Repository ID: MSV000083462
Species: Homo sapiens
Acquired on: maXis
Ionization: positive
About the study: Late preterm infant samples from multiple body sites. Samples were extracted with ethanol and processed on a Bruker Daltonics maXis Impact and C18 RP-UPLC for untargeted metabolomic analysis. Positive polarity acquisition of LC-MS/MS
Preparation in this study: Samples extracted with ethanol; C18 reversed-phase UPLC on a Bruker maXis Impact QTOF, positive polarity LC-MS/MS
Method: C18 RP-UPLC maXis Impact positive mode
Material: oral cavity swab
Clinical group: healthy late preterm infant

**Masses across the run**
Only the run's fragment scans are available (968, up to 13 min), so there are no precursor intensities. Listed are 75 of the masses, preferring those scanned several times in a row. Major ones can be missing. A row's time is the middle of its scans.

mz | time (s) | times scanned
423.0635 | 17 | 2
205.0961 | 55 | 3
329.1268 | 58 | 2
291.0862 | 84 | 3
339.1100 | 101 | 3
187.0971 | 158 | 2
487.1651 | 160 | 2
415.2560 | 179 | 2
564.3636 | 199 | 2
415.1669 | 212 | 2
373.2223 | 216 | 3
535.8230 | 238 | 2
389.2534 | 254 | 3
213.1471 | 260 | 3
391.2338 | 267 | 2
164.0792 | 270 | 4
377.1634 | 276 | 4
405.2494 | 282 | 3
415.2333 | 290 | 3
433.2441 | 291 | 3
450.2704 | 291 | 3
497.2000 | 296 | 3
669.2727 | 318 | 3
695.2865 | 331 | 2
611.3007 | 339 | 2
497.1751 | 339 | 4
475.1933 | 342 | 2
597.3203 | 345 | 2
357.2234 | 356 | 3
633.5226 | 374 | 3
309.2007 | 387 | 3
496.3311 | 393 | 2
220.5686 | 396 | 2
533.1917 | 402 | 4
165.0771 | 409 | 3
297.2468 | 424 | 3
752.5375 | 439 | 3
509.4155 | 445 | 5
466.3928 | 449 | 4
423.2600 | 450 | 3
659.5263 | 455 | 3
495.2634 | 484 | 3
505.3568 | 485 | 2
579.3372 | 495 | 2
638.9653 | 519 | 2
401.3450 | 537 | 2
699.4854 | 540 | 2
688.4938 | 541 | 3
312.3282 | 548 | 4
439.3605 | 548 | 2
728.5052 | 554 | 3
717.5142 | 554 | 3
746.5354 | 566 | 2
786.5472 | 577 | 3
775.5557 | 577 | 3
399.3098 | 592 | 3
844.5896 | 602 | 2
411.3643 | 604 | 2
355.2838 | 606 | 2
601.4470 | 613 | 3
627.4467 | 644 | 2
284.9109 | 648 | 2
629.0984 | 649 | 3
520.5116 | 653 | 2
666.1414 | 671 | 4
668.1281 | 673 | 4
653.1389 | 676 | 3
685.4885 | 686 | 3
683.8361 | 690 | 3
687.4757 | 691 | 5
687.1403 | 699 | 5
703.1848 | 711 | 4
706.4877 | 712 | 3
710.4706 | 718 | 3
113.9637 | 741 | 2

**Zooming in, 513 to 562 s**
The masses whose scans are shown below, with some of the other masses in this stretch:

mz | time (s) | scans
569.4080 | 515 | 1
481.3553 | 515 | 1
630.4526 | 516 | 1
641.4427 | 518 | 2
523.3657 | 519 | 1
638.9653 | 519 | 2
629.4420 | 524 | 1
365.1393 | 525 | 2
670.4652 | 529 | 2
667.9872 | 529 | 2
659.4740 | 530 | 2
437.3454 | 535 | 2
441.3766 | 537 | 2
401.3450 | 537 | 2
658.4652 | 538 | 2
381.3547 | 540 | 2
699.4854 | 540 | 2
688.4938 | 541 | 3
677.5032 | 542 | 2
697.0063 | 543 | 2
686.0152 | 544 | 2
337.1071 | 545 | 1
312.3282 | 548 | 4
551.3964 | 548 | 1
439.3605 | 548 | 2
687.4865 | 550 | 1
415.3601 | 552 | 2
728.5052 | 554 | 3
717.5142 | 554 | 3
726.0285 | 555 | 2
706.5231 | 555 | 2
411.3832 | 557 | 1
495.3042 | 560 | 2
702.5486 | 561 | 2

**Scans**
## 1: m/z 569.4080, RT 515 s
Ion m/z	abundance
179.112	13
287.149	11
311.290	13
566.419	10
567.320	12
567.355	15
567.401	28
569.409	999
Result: The ion is C30H58NaO8+. Another ion of the same compound would help confirm this.

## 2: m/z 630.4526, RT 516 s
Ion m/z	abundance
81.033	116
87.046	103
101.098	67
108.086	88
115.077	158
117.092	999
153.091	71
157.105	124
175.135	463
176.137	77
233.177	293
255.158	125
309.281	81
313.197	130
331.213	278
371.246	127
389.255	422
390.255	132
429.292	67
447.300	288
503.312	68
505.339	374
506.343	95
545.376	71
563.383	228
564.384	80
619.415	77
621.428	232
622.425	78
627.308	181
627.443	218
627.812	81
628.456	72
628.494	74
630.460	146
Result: Tentative composition C32H65NNaO9+. Another ion of the same compound would help confirm this.
Peak formulas, by exact mass: 81.033 C5H5O+; 87.046 C4H7O2+; 101.098 C6H13O+; 115.077 C6H11O2+; 117.092 C6H13O2+; 153.091 C9H13O2+; 175.135 C9H19O3+; 233.177 C12H25O4+; 371.246 C18H36NaO6+; 447.300 C23H43O8+; 630.460 precursor

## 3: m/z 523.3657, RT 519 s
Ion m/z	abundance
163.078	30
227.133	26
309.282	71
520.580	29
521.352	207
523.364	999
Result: Tentative composition C28H52NaO7+. This scan alone may not settle the call.

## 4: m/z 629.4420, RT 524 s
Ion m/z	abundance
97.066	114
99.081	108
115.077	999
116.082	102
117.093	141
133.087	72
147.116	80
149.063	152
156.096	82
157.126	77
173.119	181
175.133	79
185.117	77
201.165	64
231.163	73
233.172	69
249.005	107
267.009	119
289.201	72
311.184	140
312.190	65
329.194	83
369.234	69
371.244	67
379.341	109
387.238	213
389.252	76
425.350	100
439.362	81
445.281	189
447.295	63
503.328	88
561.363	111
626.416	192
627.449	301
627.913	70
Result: Tentative composition C36H62NaO7+. This scan alone may not settle the call.
Peak formulas, by exact mass: 97.066 C6H9O+; 99.081 C6H11O+; 115.077 C6H11O2+; 117.093 C6H13O2+; 173.119 C9H17O3+; 175.133 C9H19O3+; 201.165 C15H21+; 289.201 C15H29O5+; 379.341 C28H43+; 439.362 C30H47O2+

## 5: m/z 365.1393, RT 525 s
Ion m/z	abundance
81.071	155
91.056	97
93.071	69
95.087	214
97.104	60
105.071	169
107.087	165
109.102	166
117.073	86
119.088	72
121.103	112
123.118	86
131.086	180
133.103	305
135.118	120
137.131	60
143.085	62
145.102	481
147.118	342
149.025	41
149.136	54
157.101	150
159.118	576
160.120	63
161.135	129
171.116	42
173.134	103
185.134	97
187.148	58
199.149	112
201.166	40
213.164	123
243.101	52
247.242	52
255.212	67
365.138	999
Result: Tentative composition C22H21O5+.
Peak formulas, by exact mass: 81.071 C6H9+; 91.056 C7H7+; 93.071 C7H9+; 95.087 C7H11+; 105.071 C8H9+; 107.087 C8H11+; 109.102 C8H13+; 119.088 C9H11+; 121.103 C9H13+; 131.086 C10H11+; 133.103 C10H13+; 135.118 C10H15+; 143.085 C11H11+; 145.102 C11H13+; 147.118 C11H15+; 149.025 C8H5O3+; 157.101 C12H13+; 159.118 C12H15+; 171.116 C13H15+ (C9H6O5 lost); 185.134 C14H17+ (C8H4O5 lost); 243.101 C15H15O3+ (C7H6O2 lost); 365.138 precursor

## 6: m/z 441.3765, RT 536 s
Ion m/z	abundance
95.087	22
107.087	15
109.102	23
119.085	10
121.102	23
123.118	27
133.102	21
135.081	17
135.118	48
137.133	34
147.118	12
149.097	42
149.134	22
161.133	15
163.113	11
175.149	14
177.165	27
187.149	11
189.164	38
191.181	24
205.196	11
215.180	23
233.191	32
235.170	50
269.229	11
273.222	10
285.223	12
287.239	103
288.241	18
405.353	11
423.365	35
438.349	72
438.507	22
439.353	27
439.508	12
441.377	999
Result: Tentative composition C30H49O2+. This scan alone may not settle the call.
Peak formulas, by exact mass: 95.087 C7H11+; 107.087 C8H11+; 109.102 C8H13+; 119.085 C9H11+; 121.102 C9H13+; 123.118 C9H15+; 133.102 C10H13+; 135.081 C9H11O+; 135.118 C10H15+; 137.133 C10H17+; 147.118 C11H15+; 149.097 C10H13O+; 149.134 C11H17+; 161.133 C12H17+; 163.113 C11H15O+; 175.149 C13H19+; 177.165 C13H21+; 187.149 C14H19+; 189.164 C14H21+; 191.181 C14H23+; 205.196 C15H25+; 215.180 C16H23+; 233.191 C16H25O+; 235.170 C15H23O2+; 269.229 C20H29+ (C10H20O2 lost); 273.222 C19H29O+ (C11H20O lost); 285.223 C20H29O+ (C10H20O lost); 287.239 C20H31O+ (C10H18O lost); 405.353 C30H45+ (2 H2O lost); 423.365 C30H47O+ (H2O lost); 441.377 precursor
Possible structures for C30H48O2 [M+H]+ (probability): 11-oxo-alpha-amyrin, CC1CCC2(C)CCC3(C)C(=CC(=O)C4C5(C)CCC(O)C(C)(C)C5CCC43C)C2C1C, p=0.11; 11-oxo-beta-amyrin, CC1(C)CCC2(C)CCC3(C)C(=CC(=O)C4C5(C)CCC(O)C(C)(C)C5CCC43C)C2C1, p=0.09; other, p=0.80

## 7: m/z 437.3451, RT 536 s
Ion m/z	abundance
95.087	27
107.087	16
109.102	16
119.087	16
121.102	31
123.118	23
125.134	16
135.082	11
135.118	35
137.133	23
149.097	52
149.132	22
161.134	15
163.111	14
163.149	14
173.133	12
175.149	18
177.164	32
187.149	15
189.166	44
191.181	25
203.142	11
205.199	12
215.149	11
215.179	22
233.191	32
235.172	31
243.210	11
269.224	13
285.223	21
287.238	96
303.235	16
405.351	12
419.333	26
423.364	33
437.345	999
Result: Tentative composition C30H45O2+. This scan alone may not settle the call.
Peak formulas, by exact mass: 95.087 C7H11+; 107.087 C8H11+; 109.102 C8H13+; 119.087 C9H11+; 121.102 C9H13+; 123.118 C9H15+; 125.134 C9H17+; 135.082 C9H11O+; 135.118 C10H15+; 137.133 C10H17+; 149.097 C10H13O+; 149.132 C11H17+; 161.134 C12H17+; 163.111 C11H15O+; 163.149 C12H19+; 173.133 C13H17+; 175.149 C13H19+; 177.164 C13H21+; 187.149 C14H19+; 189.166 C14H21+; 191.181 C14H23+; 203.142 C14H19O+; 215.179 C16H23+; 233.191 C16H25O+; 235.172 C15H23O2+; 243.210 C18H27+ (C12H18O2 lost); 269.224 C20H29+ (C10H16O2 lost); 285.223 C20H29O+ (C10H16O lost); 287.238 C20H31O+ (C10H14O lost); 303.235 C20H31O2+ (C10H14 lost); 419.333 C30H43O+ (H2O lost); 437.345 precursor
Possible structures for C30H44O2 [M+H]+ (probability): CC1CCC2(C)CCC3(C)C(=CC(=O)C4C5(C)C=CC(=O)C(C)(C)C5CCC43C)C2C1C (in silico), p=0.07; CC1(C)CCC2(C)CCC3(C)C(=CC(=O)C4C5(C)C=CC(=O)C(C)(C)C5CCC43C)C2C1 (in silico), p=0.04; other, p=0.89

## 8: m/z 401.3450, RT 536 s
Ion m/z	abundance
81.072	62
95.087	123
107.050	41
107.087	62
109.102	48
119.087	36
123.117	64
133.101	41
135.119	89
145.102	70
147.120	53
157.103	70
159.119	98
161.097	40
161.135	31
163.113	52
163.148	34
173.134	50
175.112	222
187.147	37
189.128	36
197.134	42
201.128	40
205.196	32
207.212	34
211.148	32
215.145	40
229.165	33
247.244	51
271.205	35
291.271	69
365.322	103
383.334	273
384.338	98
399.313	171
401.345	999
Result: Ion C27H45O2+, likely [M+H]+ of C27H44O2; structure open. This scan alone may not settle the call.
Peak formulas, by exact mass: 95.087 C7H11+; 107.050 C7H7O+; 107.087 C8H11+; 109.102 C8H13+; 119.087 C9H11+; 123.117 C9H15+; 133.101 C10H13+; 135.119 C10H15+; 145.102 C11H13+; 157.103 C12H13+; 159.119 C12H15+; 161.097 C11H13O+; 161.135 C12H17+; 163.113 C11H15O+; 163.148 C12H19+; 173.134 C13H17+; 175.112 C12H15O+; 187.147 C14H19+; 189.128 C13H17O+; 197.134 C15H17+; 201.128 C14H17O+; 205.196 C15H25+ (C12H20O2 lost); 207.212 C15H27+ (C12H18O2 lost); 211.148 C16H19+; 215.145 C15H19O+ (C12H26O lost); 247.244 C18H31+ (C9H14O2 lost); 271.205 C19H27O+ (C8H18O lost); 291.271 C20H35O+ (C7H10O lost); 365.322 C27H41+ (2 H2O lost); 383.334 C27H43O+ (H2O lost); 401.345 precursor
Possible structures for C27H44O2 [M+H]+ (probability): 7-Oxocholesterol, CC(C)CCCC(C)C1CCC2C3C(=O)C=C4CC(O)CCC4(C)C3CCC12C, p=0.38; CC(C)CCCC(C)C1CCC2C3C(=O)C=C4CCCC(O)C4(C)C3CCC12C, p=0.07; alfacalcidol, C=C1C(=CC=C2CCCC3(C)C2CCC3C(C)CCCC(C)C)CC(O)CC1O, p=0.07; CCCCCCCCC1CCC2C3C(=O)C=C4CC(O)CCC4(C)C3CCC12C, p=0.06; other, p=0.42

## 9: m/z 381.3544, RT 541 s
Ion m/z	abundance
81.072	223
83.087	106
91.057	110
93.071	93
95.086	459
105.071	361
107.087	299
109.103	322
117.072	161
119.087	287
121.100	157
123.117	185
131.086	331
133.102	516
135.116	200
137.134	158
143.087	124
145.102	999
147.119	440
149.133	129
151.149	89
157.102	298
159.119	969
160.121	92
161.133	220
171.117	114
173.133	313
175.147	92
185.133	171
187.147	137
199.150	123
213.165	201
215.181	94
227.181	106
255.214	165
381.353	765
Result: Ion C28H45+, likely [M+H-2H2O]+ of C28H48O2; structure open. Class: Steroids and steroid derivatives.
Peak formulas, by exact mass: 81.072 C6H9+; 83.087 C6H11+; 93.071 C7H9+; 95.086 C7H11+; 105.071 C8H9+; 107.087 C8H11+; 109.103 C8H13+; 119.087 C9H11+; 121.100 C9H13+; 123.117 C9H15+; 131.086 C10H11+; 133.102 C10H13+; 135.116 C10H15+; 137.134 C10H17+; 143.087 C11H11+; 145.102 C11H13+; 147.119 C11H15+; 149.133 C11H17+; 151.149 C11H19+; 157.102 C12H13+; 159.119 C12H15+; 161.133 C12H17+; 171.117 C13H15+; 173.133 C13H17+; 175.147 C13H19+; 185.133 C14H17+ (C14H28 lost); 187.147 C14H19+ (C14H26 lost); 199.150 C15H19+ (C13H26 lost); 213.165 C16H21+ (C12H24 lost); 215.181 C16H23+ (C12H22 lost); 227.181 C17H23+ (C11H22 lost); 255.214 C19H27+ (C9H18 lost); 381.353 precursor
Possible structures for C28H48O2 [M+H-2H2O]+ (probability): CC(C)C(C)CCC(C)C1CCC2C3C(O)C=C4CC(O)CCC4(C)C3CCC12C, p=0.10; other, p=0.90

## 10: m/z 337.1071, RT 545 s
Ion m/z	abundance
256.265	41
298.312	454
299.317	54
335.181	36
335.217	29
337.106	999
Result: Tentative composition C18H18NaO5+. This scan alone may not settle the call.

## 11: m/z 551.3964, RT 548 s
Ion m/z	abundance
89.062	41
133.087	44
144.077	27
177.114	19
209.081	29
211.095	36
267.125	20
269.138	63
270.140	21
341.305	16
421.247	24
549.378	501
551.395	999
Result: Tentative composition C30H56NaO7+.

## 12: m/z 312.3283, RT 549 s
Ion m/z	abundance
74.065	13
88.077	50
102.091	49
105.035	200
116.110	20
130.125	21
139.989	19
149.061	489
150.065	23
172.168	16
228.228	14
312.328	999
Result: Ion C20H42NO+, likely [M+H]+ of C20H41NO; structure open.

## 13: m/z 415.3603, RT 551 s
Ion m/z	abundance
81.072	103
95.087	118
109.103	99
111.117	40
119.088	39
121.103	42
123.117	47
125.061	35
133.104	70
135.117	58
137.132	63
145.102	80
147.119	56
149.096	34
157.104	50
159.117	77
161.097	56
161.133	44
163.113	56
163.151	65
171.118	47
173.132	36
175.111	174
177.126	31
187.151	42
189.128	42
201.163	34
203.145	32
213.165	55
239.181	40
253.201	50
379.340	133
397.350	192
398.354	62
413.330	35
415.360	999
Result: Ion C28H47O2+, likely [M+H]+ of C28H46O2; structure open. This scan alone may not settle the call.
Peak formulas, by exact mass: 95.087 C7H11+; 109.103 C8H13+; 111.117 C8H15+; 121.103 C9H13+; 123.117 C9H15+; 125.061 C7H9O2+; 135.117 C10H15+; 137.132 C10H17+; 145.102 C11H13+; 147.119 C11H15+; 149.096 C10H13O+; 159.117 C12H15+; 161.097 C11H13O+; 161.133 C12H17+; 163.113 C11H15O+; 171.118 C13H15+; 173.132 C13H17+; 175.111 C12H15O+; 177.126 C12H17O+; 187.151 C14H19+; 189.128 C13H17O+; 201.163 C15H21+; 203.145 C14H19O+; 213.165 C16H21+; 379.340 C28H43+ (2 H2O lost); 397.350 C28H45O+ (H2O lost); 415.360 precursor
Possible structures for C28H46O2 [M+H]+ (probability): CC(C)C(C)CCC(C)C1CCC2C3C(C=O)=C4CC(O)CCC4(C)C3CCC12C, p=0.15; 7-Ketocampesterol, CC(C)C(C)CCC(C)C1CCC2C3C(=O)C=C4CC(O)CCC4(C)C3CCC12C, p=0.11; CCC(CCCC1CCC2C3C(=O)C=C4CC(O)CCC4(C)C3CCC12C)C(C)C, p=0.08; CC(CCCC(C)(C)C)C1CCC2C3C(=O)C=C4CC(O)CCC4(C)C3CCC12C, p=0.05; C=C1C(=CC=C2CCCC3(C)C2CCC3C(C)CCC(C)C(C)C)CC(O)CC1O, p=0.04; other, p=0.57

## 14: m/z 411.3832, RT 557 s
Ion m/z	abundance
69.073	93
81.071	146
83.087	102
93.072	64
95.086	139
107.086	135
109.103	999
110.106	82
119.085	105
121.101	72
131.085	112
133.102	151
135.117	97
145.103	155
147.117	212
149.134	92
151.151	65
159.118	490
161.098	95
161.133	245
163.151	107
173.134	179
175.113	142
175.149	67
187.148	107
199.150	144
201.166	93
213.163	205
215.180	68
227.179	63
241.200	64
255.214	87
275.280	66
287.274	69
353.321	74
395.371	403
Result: Ion C26H51O3+, likely [M+H]+ of C26H50O3; structure open. This scan alone may not settle the call.
Peak formulas, by exact mass: 81.071 C6H9+; 83.087 C6H11+; 93.072 C7H9+; 95.086 C7H11+; 107.086 C8H11+; 109.103 C8H13+; 119.085 C9H11+; 121.101 C9H13+; 131.085 C10H11+; 133.102 C10H13+; 135.117 C10H15+; 145.103 C11H13+; 147.117 C11H15+; 149.134 C11H17+; 159.118 C12H15+; 161.133 C12H17+; 173.134 C13H17+; 175.149 C13H19+; 187.148 C14H19+; 201.166 C15H21+; 215.180 C16H23+

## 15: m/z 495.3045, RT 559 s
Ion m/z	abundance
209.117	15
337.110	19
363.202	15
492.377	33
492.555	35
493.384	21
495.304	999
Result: The ion is C29H45NaO3P+. Another ion of the same compound would help confirm this.

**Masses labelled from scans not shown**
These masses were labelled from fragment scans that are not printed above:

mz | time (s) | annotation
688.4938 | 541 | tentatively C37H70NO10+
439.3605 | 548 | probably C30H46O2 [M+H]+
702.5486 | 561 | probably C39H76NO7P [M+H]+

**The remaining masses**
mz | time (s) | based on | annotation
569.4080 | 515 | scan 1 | probably C30H58NaO8+, in a PEG-type series, so probably a contaminant
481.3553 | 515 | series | probably a PEG-type polymer or detergent, one of a series 44.026 Da apart in neutral mass
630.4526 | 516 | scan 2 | tentatively C32H65NNaO9+
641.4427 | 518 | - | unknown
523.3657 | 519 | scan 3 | tentatively C28H52NaO7+
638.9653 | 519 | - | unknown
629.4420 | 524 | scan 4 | tentatively C36H62NaO7+
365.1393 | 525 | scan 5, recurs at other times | tentatively C22H21O5+ (perhaps background, or a peak's tail)
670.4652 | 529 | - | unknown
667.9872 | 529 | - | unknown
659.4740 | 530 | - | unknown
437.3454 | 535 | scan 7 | tentatively C30H45O2+
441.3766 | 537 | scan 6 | tentatively C30H49O2+
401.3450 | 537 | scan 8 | probably C27H44O2 [M+H]+
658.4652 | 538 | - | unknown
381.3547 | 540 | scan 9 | probably C28H48O2 [M+H-2H2O]+
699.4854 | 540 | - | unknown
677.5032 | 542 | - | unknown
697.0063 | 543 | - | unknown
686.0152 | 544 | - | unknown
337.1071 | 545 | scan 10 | tentatively C18H18NaO5+
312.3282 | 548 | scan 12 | probably C20H41NO [M+H]+
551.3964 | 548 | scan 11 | tentatively C30H56NaO7+
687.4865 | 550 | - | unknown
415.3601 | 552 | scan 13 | probably C28H46O2 [M+H]+
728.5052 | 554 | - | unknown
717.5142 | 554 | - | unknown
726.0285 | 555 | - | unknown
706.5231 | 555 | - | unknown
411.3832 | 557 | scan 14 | probably C26H50O3 [M+H]+
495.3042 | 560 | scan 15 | probably C29H45NaO3P+